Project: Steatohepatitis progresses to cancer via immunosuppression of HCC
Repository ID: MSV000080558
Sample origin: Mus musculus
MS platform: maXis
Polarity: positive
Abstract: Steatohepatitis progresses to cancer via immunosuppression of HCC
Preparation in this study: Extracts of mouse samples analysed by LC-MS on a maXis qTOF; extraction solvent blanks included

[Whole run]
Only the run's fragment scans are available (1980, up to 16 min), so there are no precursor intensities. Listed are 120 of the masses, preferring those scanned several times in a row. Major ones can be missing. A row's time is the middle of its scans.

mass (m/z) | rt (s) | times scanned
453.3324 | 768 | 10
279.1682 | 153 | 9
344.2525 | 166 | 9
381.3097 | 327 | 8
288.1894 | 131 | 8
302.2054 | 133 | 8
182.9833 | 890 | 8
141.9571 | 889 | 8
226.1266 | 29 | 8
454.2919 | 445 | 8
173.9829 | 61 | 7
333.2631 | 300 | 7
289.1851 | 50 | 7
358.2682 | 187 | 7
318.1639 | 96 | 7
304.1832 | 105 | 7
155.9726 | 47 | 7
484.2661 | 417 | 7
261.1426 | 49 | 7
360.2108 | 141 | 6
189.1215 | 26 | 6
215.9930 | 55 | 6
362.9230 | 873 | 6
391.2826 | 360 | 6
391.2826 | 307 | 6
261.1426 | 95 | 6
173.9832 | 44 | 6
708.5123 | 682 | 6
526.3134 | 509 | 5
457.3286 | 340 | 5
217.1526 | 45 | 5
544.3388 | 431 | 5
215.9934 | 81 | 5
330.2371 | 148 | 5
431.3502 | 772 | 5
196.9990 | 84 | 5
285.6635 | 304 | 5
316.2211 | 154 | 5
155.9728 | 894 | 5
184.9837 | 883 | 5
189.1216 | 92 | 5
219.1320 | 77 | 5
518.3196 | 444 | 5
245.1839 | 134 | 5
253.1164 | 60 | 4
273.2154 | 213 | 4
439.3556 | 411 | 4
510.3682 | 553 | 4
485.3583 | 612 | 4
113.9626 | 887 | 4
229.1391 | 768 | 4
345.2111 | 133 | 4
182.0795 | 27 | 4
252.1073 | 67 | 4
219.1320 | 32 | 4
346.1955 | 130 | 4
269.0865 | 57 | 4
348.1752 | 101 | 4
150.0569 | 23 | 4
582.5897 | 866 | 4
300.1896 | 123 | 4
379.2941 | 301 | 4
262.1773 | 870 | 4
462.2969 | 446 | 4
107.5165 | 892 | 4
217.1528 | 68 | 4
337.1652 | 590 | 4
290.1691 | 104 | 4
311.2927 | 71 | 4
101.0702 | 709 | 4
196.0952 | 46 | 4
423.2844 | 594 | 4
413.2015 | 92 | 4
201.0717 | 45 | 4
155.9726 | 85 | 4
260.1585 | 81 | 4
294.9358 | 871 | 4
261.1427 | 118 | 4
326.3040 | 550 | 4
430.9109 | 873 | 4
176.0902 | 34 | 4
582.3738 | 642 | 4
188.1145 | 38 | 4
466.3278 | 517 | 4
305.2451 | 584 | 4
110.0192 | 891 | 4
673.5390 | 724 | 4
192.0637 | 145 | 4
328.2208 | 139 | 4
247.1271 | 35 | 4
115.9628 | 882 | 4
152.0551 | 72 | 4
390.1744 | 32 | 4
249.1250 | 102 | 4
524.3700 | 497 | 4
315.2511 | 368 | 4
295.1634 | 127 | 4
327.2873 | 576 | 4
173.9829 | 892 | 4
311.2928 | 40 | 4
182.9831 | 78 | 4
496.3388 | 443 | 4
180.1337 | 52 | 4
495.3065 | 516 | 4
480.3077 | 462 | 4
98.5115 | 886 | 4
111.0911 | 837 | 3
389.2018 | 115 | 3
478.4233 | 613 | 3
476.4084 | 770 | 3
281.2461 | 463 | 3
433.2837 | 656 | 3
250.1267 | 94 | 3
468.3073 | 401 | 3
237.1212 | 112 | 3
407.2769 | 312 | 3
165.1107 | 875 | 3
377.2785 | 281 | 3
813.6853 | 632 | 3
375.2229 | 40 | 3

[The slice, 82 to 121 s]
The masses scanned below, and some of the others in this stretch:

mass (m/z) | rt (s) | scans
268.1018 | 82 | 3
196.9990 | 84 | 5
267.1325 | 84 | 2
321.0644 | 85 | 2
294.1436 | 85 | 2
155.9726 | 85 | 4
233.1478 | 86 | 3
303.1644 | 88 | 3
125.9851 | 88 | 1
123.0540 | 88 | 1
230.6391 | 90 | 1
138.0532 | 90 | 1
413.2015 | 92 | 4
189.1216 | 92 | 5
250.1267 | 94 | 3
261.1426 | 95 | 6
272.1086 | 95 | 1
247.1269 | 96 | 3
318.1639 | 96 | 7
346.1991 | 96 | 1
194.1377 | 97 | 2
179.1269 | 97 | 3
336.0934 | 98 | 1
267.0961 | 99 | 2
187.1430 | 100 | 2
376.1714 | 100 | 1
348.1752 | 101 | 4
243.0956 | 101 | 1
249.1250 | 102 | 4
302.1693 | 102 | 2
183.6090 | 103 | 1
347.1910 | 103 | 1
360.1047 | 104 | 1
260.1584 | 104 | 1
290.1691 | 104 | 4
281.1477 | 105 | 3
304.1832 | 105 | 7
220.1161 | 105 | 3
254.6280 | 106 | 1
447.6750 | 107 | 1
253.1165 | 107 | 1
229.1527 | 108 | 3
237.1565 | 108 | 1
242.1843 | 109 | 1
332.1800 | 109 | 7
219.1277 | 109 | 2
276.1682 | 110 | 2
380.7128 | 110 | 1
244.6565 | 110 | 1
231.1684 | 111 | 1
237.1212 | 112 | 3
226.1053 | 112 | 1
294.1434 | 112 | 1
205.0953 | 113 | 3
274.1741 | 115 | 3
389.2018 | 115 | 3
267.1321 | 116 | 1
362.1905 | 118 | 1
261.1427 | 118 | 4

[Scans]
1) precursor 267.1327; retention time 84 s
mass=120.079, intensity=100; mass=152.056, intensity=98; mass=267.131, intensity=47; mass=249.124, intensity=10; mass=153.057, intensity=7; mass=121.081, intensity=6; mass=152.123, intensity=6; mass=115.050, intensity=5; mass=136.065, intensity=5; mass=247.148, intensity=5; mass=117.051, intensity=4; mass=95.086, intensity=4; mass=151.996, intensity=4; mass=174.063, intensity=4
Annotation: Best ion formula, uncertain: C13H19N2O4+. This scan alone may not settle the call.
Peak assignments: 115.050: C4H7N2O2+; 120.079: C8H10N+; 249.124: C13H17N2O3+ (H2O lost); 267.131: precursor

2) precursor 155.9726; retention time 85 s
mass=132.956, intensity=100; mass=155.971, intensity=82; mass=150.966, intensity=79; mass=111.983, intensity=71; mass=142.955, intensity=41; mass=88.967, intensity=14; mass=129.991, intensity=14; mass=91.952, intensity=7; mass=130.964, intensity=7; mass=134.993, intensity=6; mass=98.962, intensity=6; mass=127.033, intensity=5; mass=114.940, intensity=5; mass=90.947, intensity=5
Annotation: Likely inorganic or metal-containing ion.

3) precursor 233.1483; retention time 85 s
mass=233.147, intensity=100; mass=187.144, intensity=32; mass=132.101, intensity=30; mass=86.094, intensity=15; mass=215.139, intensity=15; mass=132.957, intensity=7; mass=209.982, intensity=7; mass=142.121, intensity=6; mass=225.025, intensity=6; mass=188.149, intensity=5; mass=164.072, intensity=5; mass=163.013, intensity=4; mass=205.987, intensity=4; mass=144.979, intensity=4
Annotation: Best ion formula, uncertain: C10H21N2O4+. Likely class: Carboxylic acids and derivatives.
Peak assignments: 86.094: C5H12N+; 132.101: C6H14NO2+; 142.121: C8H16NO+ (C2H5NO3 lost); 187.144: C9H19N2O2+ (CH2O2 lost); 215.139: C10H19N2O3+ (H2O lost); 233.147: precursor

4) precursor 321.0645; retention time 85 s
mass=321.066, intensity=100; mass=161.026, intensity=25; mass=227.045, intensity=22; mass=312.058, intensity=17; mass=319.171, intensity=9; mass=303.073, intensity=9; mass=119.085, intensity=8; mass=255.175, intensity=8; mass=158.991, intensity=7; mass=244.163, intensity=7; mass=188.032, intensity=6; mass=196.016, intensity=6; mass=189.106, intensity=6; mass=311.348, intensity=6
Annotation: Not annotated.

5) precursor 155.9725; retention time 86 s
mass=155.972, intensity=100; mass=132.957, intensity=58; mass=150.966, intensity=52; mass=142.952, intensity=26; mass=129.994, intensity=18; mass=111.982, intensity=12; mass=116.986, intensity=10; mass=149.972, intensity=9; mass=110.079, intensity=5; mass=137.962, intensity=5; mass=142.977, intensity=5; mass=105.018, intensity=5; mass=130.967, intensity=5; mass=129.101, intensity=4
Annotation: Likely inorganic or metal-containing ion.

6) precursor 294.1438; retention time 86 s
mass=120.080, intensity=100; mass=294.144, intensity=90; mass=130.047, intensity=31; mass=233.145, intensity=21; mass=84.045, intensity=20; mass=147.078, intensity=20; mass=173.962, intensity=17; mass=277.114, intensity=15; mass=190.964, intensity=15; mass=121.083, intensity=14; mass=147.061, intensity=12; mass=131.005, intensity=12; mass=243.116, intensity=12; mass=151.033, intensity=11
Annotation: Best ion formula, uncertain: C14H20N3O4+. Likely class: Carboxylic acids and derivatives.
Structure candidates for C14H19N3O4 [M+H]+, most likely first: Phe-Gln, NC(=O)CCC(NC(=O)C(N)Cc1ccccc1)C(=O)O 0.14; something else 0.86
Peak assignments: 84.045: C4H6NO+; 120.080: C8H10N+; 130.047: C5H8NO3+; 277.114: C14H17N2O4+ (NH3 lost); 294.144: precursor

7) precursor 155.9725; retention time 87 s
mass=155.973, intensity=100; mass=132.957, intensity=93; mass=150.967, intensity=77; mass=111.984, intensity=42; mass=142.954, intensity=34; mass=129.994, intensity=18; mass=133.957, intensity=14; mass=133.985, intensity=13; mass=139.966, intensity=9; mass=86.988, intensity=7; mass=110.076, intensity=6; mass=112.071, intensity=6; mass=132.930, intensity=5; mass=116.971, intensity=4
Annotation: Likely inorganic or metal-containing ion.

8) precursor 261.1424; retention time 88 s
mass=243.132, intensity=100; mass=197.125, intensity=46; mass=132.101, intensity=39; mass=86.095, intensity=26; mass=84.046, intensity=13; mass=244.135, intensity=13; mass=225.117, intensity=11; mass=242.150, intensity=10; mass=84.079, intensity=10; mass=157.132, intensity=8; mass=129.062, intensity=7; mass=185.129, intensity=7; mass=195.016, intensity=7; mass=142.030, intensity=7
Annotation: Likely formula C11H20N2O5 ([M+H]+, ion C11H21N2O5+). Likely class: Carboxylic acids and derivatives.
Structure candidates for C11H20N2O5 [M+H]+, most likely first: Glu-Leu, CC(C)CC(NC(=O)C(N)CCC(=O)O)C(=O)O 0.17; glutamylisoleucine, CCC(C)C(NC(=O)C(N)CCC(=O)O)C(=O)O 0.14; gamma-Glutamylleucine, CC(C)CC(NC(=O)CCC(N)C(=O)O)C(=O)O 0.05; something else 0.64
Peak assignments: 84.079: C5H10N+; 86.095: C5H12N+; 132.101: C6H14NO2+; 157.132: C8H17N2O+; 197.125: C10H17N2O2+ (CH2O2 + H2O lost); 243.132: C11H19N2O4+ (H2O lost)

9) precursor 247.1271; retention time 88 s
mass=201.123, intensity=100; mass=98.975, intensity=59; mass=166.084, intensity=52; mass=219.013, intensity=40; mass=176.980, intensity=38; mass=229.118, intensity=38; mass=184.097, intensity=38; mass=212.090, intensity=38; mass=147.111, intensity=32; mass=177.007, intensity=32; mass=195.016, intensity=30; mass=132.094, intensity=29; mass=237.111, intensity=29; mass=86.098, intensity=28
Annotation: Mass differences fit H2O to 229.118, H2O + NH3 to 212.090, CH2O2 to 201.123.

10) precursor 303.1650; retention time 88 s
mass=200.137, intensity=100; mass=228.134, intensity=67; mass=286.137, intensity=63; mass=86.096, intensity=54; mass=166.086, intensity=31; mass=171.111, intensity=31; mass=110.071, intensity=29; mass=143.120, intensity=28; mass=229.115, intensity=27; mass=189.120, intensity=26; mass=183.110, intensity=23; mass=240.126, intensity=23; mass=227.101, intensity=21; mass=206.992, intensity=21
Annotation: Best ion formula, uncertain: C12H23N4O5+.
Structure candidates for C12H22N4O5 [M+H]+, most likely first: Asn-Ile-Gly, CCC(C)C(NC(=O)C(N)CC(N)=O)C(=O)NCC(=O)O 0.23; Asn-Leu-Gly, CC(C)CC(NC(=O)C(N)CC(N)=O)C(=O)NCC(=O)O 0.05; Leu-Asn-Gly, CC(C)CC(N)C(=O)NC(CC(N)=O)C(=O)NCC(=O)O 0.04; something else 0.68
Peak assignments: 86.096: C5H12N+; 110.071: C5H8N3+; 166.086: C9H12NO2+; 171.111: C8H15N2O2+; 183.110: C9H15N2O2+; 189.120: C8H17N2O3+; 200.137: C9H18N3O2+; 227.101: C10H15N2O4+ (C2H8N2O lost); 229.115: C10H17N2O4+ (C2H6N2O lost); 286.137: C12H20N3O5+ (NH3 lost)

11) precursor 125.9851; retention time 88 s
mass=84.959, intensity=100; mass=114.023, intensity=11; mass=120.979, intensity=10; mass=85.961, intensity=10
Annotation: Best ion formula, uncertain: C3H6Cl2N+. This scan alone may not settle the call.
Peak assignments: 84.959: CH3Cl2+ (C2H3N lost)

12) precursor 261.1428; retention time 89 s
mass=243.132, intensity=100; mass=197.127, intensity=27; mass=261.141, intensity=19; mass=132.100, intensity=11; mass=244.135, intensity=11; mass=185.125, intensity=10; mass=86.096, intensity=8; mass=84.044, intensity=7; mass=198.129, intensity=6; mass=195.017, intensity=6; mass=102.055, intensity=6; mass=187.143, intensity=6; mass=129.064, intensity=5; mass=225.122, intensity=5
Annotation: Likely formula C11H20N2O5 ([M+H]+, ion C11H21N2O5+). Likely class: Carboxylic acids and derivatives.
Structure candidates for C11H20N2O5 [M+H]+, most likely first: Glu-Leu, CC(C)CC(NC(=O)C(N)CCC(=O)O)C(=O)O 0.17; glutamylisoleucine, CCC(C)C(NC(=O)C(N)CCC(=O)O)C(=O)O 0.14; gamma-Glutamylleucine, CC(C)CC(NC(=O)CCC(N)C(=O)O)C(=O)O 0.05; something else 0.64
Peak assignments: 84.044: C4H6NO+; 86.096: C5H12N+; 102.055: C4H8NO2+; 129.064: C5H9N2O2+; 132.100: C6H14NO2+; 187.143: C9H19N2O2+ (C2H2O3 lost); 197.127: C10H17N2O2+ (CH2O2 + H2O lost); 225.122: C11H17N2O3+ (2 H2O lost); 243.132: C11H19N2O4+ (H2O lost); 261.141: precursor

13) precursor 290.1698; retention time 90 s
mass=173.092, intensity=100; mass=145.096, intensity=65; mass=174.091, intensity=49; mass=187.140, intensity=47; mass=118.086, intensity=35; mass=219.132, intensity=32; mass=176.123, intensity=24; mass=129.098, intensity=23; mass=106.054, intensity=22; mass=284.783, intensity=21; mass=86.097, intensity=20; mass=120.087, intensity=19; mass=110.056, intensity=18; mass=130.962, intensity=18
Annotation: Formula candidates: C12H24N3O5+ 0.09. Small ions: 118.086 C5H12NO2+, 86.097 C5H12N+. Often a marker: 86.097 (leucine or isoleucine immonium); isomers are possible.

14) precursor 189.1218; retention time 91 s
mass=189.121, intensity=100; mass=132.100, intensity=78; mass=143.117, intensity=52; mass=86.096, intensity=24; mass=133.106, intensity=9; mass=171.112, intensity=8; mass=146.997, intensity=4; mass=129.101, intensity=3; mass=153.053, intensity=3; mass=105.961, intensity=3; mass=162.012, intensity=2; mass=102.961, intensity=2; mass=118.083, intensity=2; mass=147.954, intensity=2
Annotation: The ion is C8H17N2O3+. Likely class: Carboxylic acids and derivatives.
Peak assignments: 86.096: C5H12N+; 129.101: C6H13N2O+ (C2H4O2 lost); 132.100: C6H14NO2+ (C2H3NO lost); 143.117: C7H15N2O+ (CH2O2 lost); 171.112: C8H15N2O2+ (H2O lost); 189.121: precursor

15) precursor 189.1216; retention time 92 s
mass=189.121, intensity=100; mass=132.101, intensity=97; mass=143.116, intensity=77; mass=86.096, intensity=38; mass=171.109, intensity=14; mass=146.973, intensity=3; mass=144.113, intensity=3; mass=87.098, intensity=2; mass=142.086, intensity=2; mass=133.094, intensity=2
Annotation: Likely formula C8H16N2O3 ([M+H]+, ion C8H17N2O3+). Likely class: Carboxylic acids and derivatives.
Structure candidates for C8H16N2O3 [M+H]+, most likely first: Gly-Ile, CCC(C)C(NC(=O)CN)C(=O)O 0.15; Gly-Leu, CC(C)CC(NC(=O)CN)C(=O)O 0.12; something else 0.73
Peak assignments: 86.096: C5H12N+; 132.101: C6H14NO2+ (C2H3NO lost); 143.116: C7H15N2O+ (CH2O2 lost); 189.121: precursor

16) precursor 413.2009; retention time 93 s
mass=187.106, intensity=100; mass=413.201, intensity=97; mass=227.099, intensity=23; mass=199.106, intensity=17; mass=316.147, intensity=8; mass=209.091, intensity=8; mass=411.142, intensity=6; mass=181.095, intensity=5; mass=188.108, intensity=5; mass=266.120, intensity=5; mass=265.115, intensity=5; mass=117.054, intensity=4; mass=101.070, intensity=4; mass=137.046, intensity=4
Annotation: Likely formula C18H28N4O7 ([M+H]+, ion C18H29N4O7+). Likely class: Polypeptides.
Structure candidates for C18H28N4O7 [M+H]+, most likely first: CC(NC(=O)C1CCCN1C(=O)C(CCC(=O)O)NC(=O)C1CCCN1)C(=O)O (in silico) 0.20; something else 0.80
Peak assignments: 117.054: C5H9O3+; 181.095: C9H13N2O2+; 187.106: C8H15N2O3+; 199.106: C9H15N2O3+; 209.091: C10H13N2O3+; 266.120: C10H20NO7+; 316.147: C13H22N3O6+ (C5H7NO lost); 413.201: precursor

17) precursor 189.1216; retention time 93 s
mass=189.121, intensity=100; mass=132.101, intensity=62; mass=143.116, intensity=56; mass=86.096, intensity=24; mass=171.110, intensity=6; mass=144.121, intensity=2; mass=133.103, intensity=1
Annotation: The ion is C8H17N2O3+. Likely class: Carboxylic acids and derivatives.
Peak assignments: 86.096: C5H12N+; 132.101: C6H14NO2+ (C2H3NO lost); 143.116: C7H15N2O+ (CH2O2 lost); 171.110: C8H15N2O2+ (H2O lost); 189.121: precursor

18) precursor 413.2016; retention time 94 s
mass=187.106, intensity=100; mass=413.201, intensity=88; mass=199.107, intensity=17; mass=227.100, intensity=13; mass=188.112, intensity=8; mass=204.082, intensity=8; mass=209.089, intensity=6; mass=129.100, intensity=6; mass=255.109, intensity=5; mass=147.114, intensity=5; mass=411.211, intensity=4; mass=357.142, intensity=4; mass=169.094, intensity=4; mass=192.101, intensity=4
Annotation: Likely formula C18H28N4O7 ([M+H]+, ion C18H29N4O7+).
Structure candidates for C18H28N4O7 [M+H]+, most likely first: CC(NC(=O)C1CCCN1C(=O)C(CCC(=O)O)NC(=O)C1CCCN1)C(=O)O (in silico) 0.20; something else 0.80
Peak assignments: 129.100: C6H13N2O+; 187.106: C8H15N2O3+; 192.101: C11H14NO2+; 199.107: C9H15N2O3+; 209.089: C10H13N2O3+; 227.100: C10H15N2O4+; 357.142: C14H21N4O7+ (C4H8 lost); 413.201: precursor

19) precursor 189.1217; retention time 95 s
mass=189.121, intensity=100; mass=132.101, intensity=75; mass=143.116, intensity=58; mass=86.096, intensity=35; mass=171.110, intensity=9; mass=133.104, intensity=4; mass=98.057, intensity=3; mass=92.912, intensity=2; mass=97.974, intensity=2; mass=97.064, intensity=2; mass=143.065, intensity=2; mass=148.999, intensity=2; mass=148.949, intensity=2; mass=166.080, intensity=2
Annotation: The ion is C8H17N2O3+. Likely class: Carboxylic acids and derivatives.
Peak assignments: 86.096: C5H12N+; 132.101: C6H14NO2+ (C2H3NO lost); 143.116: C7H15N2O+ (CH2O2 lost); 171.110: C8H15N2O2+ (H2O lost); 189.121: precursor

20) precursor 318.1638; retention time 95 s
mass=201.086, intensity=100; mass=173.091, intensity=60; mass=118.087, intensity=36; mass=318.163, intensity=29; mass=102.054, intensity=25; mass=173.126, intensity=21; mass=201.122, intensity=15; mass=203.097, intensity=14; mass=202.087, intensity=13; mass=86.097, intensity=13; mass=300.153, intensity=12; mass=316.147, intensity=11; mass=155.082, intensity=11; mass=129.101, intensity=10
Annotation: Likely formula C13H23N3O6 ([M+H]+, ion C13H24N3O6+).
Peak assignments: 86.097: C5H12N+; 102.054: C4H8NO2+; 129.101: C6H13N2O+; 155.082: C7H11N2O2+; 173.091: C7H13N2O3+; 173.126: C8H17N2O2+; 201.086: C8H13N2O4+; 201.122: C9H17N2O3+; 300.153: C13H22N3O5+ (H2O lost); 318.163: precursor

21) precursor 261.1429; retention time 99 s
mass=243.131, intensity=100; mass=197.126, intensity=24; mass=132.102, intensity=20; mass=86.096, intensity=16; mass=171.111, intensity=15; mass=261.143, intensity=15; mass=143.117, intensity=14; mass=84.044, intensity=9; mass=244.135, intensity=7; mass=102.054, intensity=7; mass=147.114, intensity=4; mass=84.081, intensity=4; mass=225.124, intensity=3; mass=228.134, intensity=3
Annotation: The ion is C11H21N2O5+. Likely class: Carboxylic acids and derivatives.
Peak assignments: 84.044: C4H6NO+; 86.096: C5H12N+; 102.054: C4H8NO2+; 132.102: C6H14NO2+; 143.117: C7H15N2O+; 171.111: C8H15N2O2+ (C3H6O3 lost); 197.126: C10H17N2O2+ (CH2O2 + H2O lost); 243.131: C11H19N2O4+ (H2O lost); 261.143: precursor

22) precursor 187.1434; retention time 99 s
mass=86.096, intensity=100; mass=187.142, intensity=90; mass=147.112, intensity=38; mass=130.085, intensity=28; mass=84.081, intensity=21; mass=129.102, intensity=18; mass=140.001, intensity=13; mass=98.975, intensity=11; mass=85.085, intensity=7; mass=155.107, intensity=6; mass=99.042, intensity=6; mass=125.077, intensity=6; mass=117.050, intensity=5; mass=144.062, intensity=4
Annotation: The ion is C9H19N2O2+. May be an in-source fragment.
Peak assignments: 84.081: C5H10N+; 86.096: C5H12N+; 99.042: C5H7O2+ (C4H12N2 lost); 129.102: C6H13N2O+ (C3H6O lost); 130.085: C6H12NO2+ (C3H7N lost); 147.112: C6H15N2O2+ (C3H4 lost); 187.142: precursor

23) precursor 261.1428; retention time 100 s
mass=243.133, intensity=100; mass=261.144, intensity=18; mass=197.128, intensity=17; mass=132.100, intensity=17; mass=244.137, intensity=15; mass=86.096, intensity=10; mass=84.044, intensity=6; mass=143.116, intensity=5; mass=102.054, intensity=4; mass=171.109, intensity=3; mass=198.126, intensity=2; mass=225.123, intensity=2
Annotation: The ion is C11H21N2O5+. Likely class: Carboxylic acids and derivatives.
Peak assignments: 84.044: C4H6NO+; 86.096: C5H12N+; 132.100: C6H14NO2+; 143.116: C7H15N2O+; 197.128: C10H17N2O2+ (CH2O2 + H2O lost); 243.133: C11H19N2O4+ (H2O lost); 261.144: precursor

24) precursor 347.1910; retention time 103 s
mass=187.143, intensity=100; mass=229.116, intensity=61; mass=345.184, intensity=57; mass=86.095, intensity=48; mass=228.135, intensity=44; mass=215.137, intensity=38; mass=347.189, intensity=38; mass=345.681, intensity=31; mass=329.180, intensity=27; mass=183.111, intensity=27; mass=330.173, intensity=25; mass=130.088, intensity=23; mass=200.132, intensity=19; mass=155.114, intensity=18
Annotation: Likely formula C14H26N4O6 ([M+H]+, ion C14H27N4O6+). Likely class: Polypeptides.
Peak assignments: 86.095: C5H12N+; 183.111: C9H15N2O2+; 187.143: C9H19N2O2+; 215.137: C10H19N2O3+; 229.116: C10H17N2O4+; 329.180: C14H25N4O5+ (H2O lost); 347.189: precursor

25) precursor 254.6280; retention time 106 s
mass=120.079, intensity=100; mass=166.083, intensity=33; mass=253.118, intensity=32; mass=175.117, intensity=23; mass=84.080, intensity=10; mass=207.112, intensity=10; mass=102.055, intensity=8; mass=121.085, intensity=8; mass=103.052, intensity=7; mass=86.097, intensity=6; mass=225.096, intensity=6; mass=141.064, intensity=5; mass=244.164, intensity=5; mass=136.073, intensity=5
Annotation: Unknown.

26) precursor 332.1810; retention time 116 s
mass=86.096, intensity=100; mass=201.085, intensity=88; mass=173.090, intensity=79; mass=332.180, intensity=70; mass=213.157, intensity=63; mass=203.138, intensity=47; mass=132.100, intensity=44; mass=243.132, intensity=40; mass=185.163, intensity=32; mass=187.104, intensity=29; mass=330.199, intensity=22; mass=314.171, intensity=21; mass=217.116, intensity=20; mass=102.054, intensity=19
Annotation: Likely formula C14H25N3O6 ([M+H]+, ion C14H26N3O6+).
Peak assignments: 86.096: C5H12N+; 102.054: C4H8NO2+; 132.100: C6H14NO2+; 173.090: C7H13N2O3+; 185.163: C10H21N2O+; 201.085: C8H13N2O4+; 203.138: C9H19N2O3+; 213.157: C11H21N2O2+; 217.116: C9H17N2O4+; 243.132: C11H19N2O4+ (C3H7NO2 lost); 314.171: C14H24N3O5+ (H2O lost); 332.180: precursor

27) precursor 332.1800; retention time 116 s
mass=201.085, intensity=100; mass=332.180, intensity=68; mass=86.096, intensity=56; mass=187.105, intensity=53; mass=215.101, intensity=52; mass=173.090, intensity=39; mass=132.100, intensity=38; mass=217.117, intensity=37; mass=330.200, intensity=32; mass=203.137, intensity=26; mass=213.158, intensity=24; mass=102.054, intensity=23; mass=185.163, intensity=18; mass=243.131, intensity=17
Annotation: Likely formula C14H25N3O6 ([M+H]+, ion C14H26N3O6+).
Peak assignments: 86.096: C5H12N+; 102.054: C4H8NO2+; 132.100: C6H14NO2+; 173.090: C7H13N2O3+; 185.163: C10H21N2O+; 187.105: C8H15N2O3+; 201.085: C8H13N2O4+; 203.137: C9H19N2O3+; 213.158: C11H21N2O2+; 215.101: C9H15N2O4+; 217.117: C9H17N2O4+; 243.131: C11H19N2O4+ (C3H7NO2 lost); 332.180: precursor

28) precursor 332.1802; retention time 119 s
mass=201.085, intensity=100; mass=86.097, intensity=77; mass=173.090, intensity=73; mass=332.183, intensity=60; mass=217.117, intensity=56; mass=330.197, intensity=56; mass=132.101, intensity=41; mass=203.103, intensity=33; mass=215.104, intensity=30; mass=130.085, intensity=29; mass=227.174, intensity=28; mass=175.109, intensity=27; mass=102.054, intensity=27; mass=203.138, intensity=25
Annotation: Likely formula C14H25N3O6 ([M+H]+, ion C14H26N3O6+).
Peak assignments: 86.097: C5H12N+; 102.054: C4H8NO2+; 130.085: C6H12NO2+; 132.101: C6H14NO2+; 173.090: C7H13N2O3+; 201.085: C8H13N2O4+; 203.103: C8H15N2O4+; 203.138: C9H19N2O3+; 217.117: C9H17N2O4+; 227.174: C12H23N2O2+; 332.183: precursor

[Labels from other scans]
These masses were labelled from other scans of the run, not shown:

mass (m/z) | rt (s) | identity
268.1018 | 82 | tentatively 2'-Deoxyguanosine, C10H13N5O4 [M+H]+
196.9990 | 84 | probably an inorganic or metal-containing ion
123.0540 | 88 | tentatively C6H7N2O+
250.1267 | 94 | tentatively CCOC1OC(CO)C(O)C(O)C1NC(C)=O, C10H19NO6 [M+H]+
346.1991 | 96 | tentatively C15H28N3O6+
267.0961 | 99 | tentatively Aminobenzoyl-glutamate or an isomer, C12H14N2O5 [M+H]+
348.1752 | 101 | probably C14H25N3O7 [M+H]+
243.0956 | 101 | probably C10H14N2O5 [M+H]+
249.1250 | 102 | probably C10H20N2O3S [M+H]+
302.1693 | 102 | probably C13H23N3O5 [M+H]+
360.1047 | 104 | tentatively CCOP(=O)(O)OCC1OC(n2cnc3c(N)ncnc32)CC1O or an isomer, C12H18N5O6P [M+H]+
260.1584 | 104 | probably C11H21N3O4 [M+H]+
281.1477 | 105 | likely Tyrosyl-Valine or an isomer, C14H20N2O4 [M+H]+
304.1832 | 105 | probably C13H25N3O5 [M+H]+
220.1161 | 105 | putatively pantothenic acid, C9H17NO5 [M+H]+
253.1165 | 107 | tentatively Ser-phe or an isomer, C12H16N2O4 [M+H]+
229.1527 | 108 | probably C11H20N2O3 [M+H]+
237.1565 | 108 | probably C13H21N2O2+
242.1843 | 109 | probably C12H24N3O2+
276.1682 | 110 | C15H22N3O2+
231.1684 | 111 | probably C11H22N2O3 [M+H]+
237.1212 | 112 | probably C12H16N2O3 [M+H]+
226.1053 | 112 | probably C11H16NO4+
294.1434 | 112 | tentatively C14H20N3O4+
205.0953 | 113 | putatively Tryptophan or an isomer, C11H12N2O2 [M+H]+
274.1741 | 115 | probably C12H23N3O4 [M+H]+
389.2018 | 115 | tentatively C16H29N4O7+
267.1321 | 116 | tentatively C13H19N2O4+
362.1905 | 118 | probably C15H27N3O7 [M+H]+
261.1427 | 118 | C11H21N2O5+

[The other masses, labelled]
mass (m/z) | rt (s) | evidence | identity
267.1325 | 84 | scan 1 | tentatively C13H19N2O4+
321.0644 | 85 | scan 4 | no label
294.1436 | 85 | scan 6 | tentatively C14H20N3O4+
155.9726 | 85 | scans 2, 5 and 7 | probably an inorganic or metal-containing ion
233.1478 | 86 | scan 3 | tentatively C10H21N2O4+
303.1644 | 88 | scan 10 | tentatively C12H23N4O5+
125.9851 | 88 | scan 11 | tentatively C3H6Cl2N+
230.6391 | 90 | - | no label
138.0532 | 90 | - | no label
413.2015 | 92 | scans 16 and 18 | probably C18H28N4O7 [M+H]+
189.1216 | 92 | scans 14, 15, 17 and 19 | probably C8H16N2O3 [M+H]+
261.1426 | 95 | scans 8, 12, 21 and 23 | probably C11H20N2O5 [M+H]+
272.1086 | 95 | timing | probably [M+Na]+ of the molecule that gives 250.1267 (tentatively CCOC1OC(CO)C(O)C(O)C1NC(C)=O)
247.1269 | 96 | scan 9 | no label
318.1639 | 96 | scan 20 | probably C13H23N3O6 [M+H]+
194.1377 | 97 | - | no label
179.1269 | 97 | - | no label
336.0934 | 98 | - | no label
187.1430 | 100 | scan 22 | C9H19N2O2+
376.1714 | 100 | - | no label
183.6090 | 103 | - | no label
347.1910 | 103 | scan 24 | probably C14H26N4O6 [M+H]+
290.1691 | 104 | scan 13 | no label
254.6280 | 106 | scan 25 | no label
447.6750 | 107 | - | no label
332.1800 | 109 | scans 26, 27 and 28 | probably C14H25N3O6 [M+H]+
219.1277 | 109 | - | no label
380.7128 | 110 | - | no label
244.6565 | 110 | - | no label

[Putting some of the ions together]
- At 94 s, 2 masses probably come from one molecule, tentatively CCOC1OC(CO)C(O)C(O)C1NC(C)=O (C10H19NO6): 250.1267 [M+H]+ and 272.1086 [M+Na]+.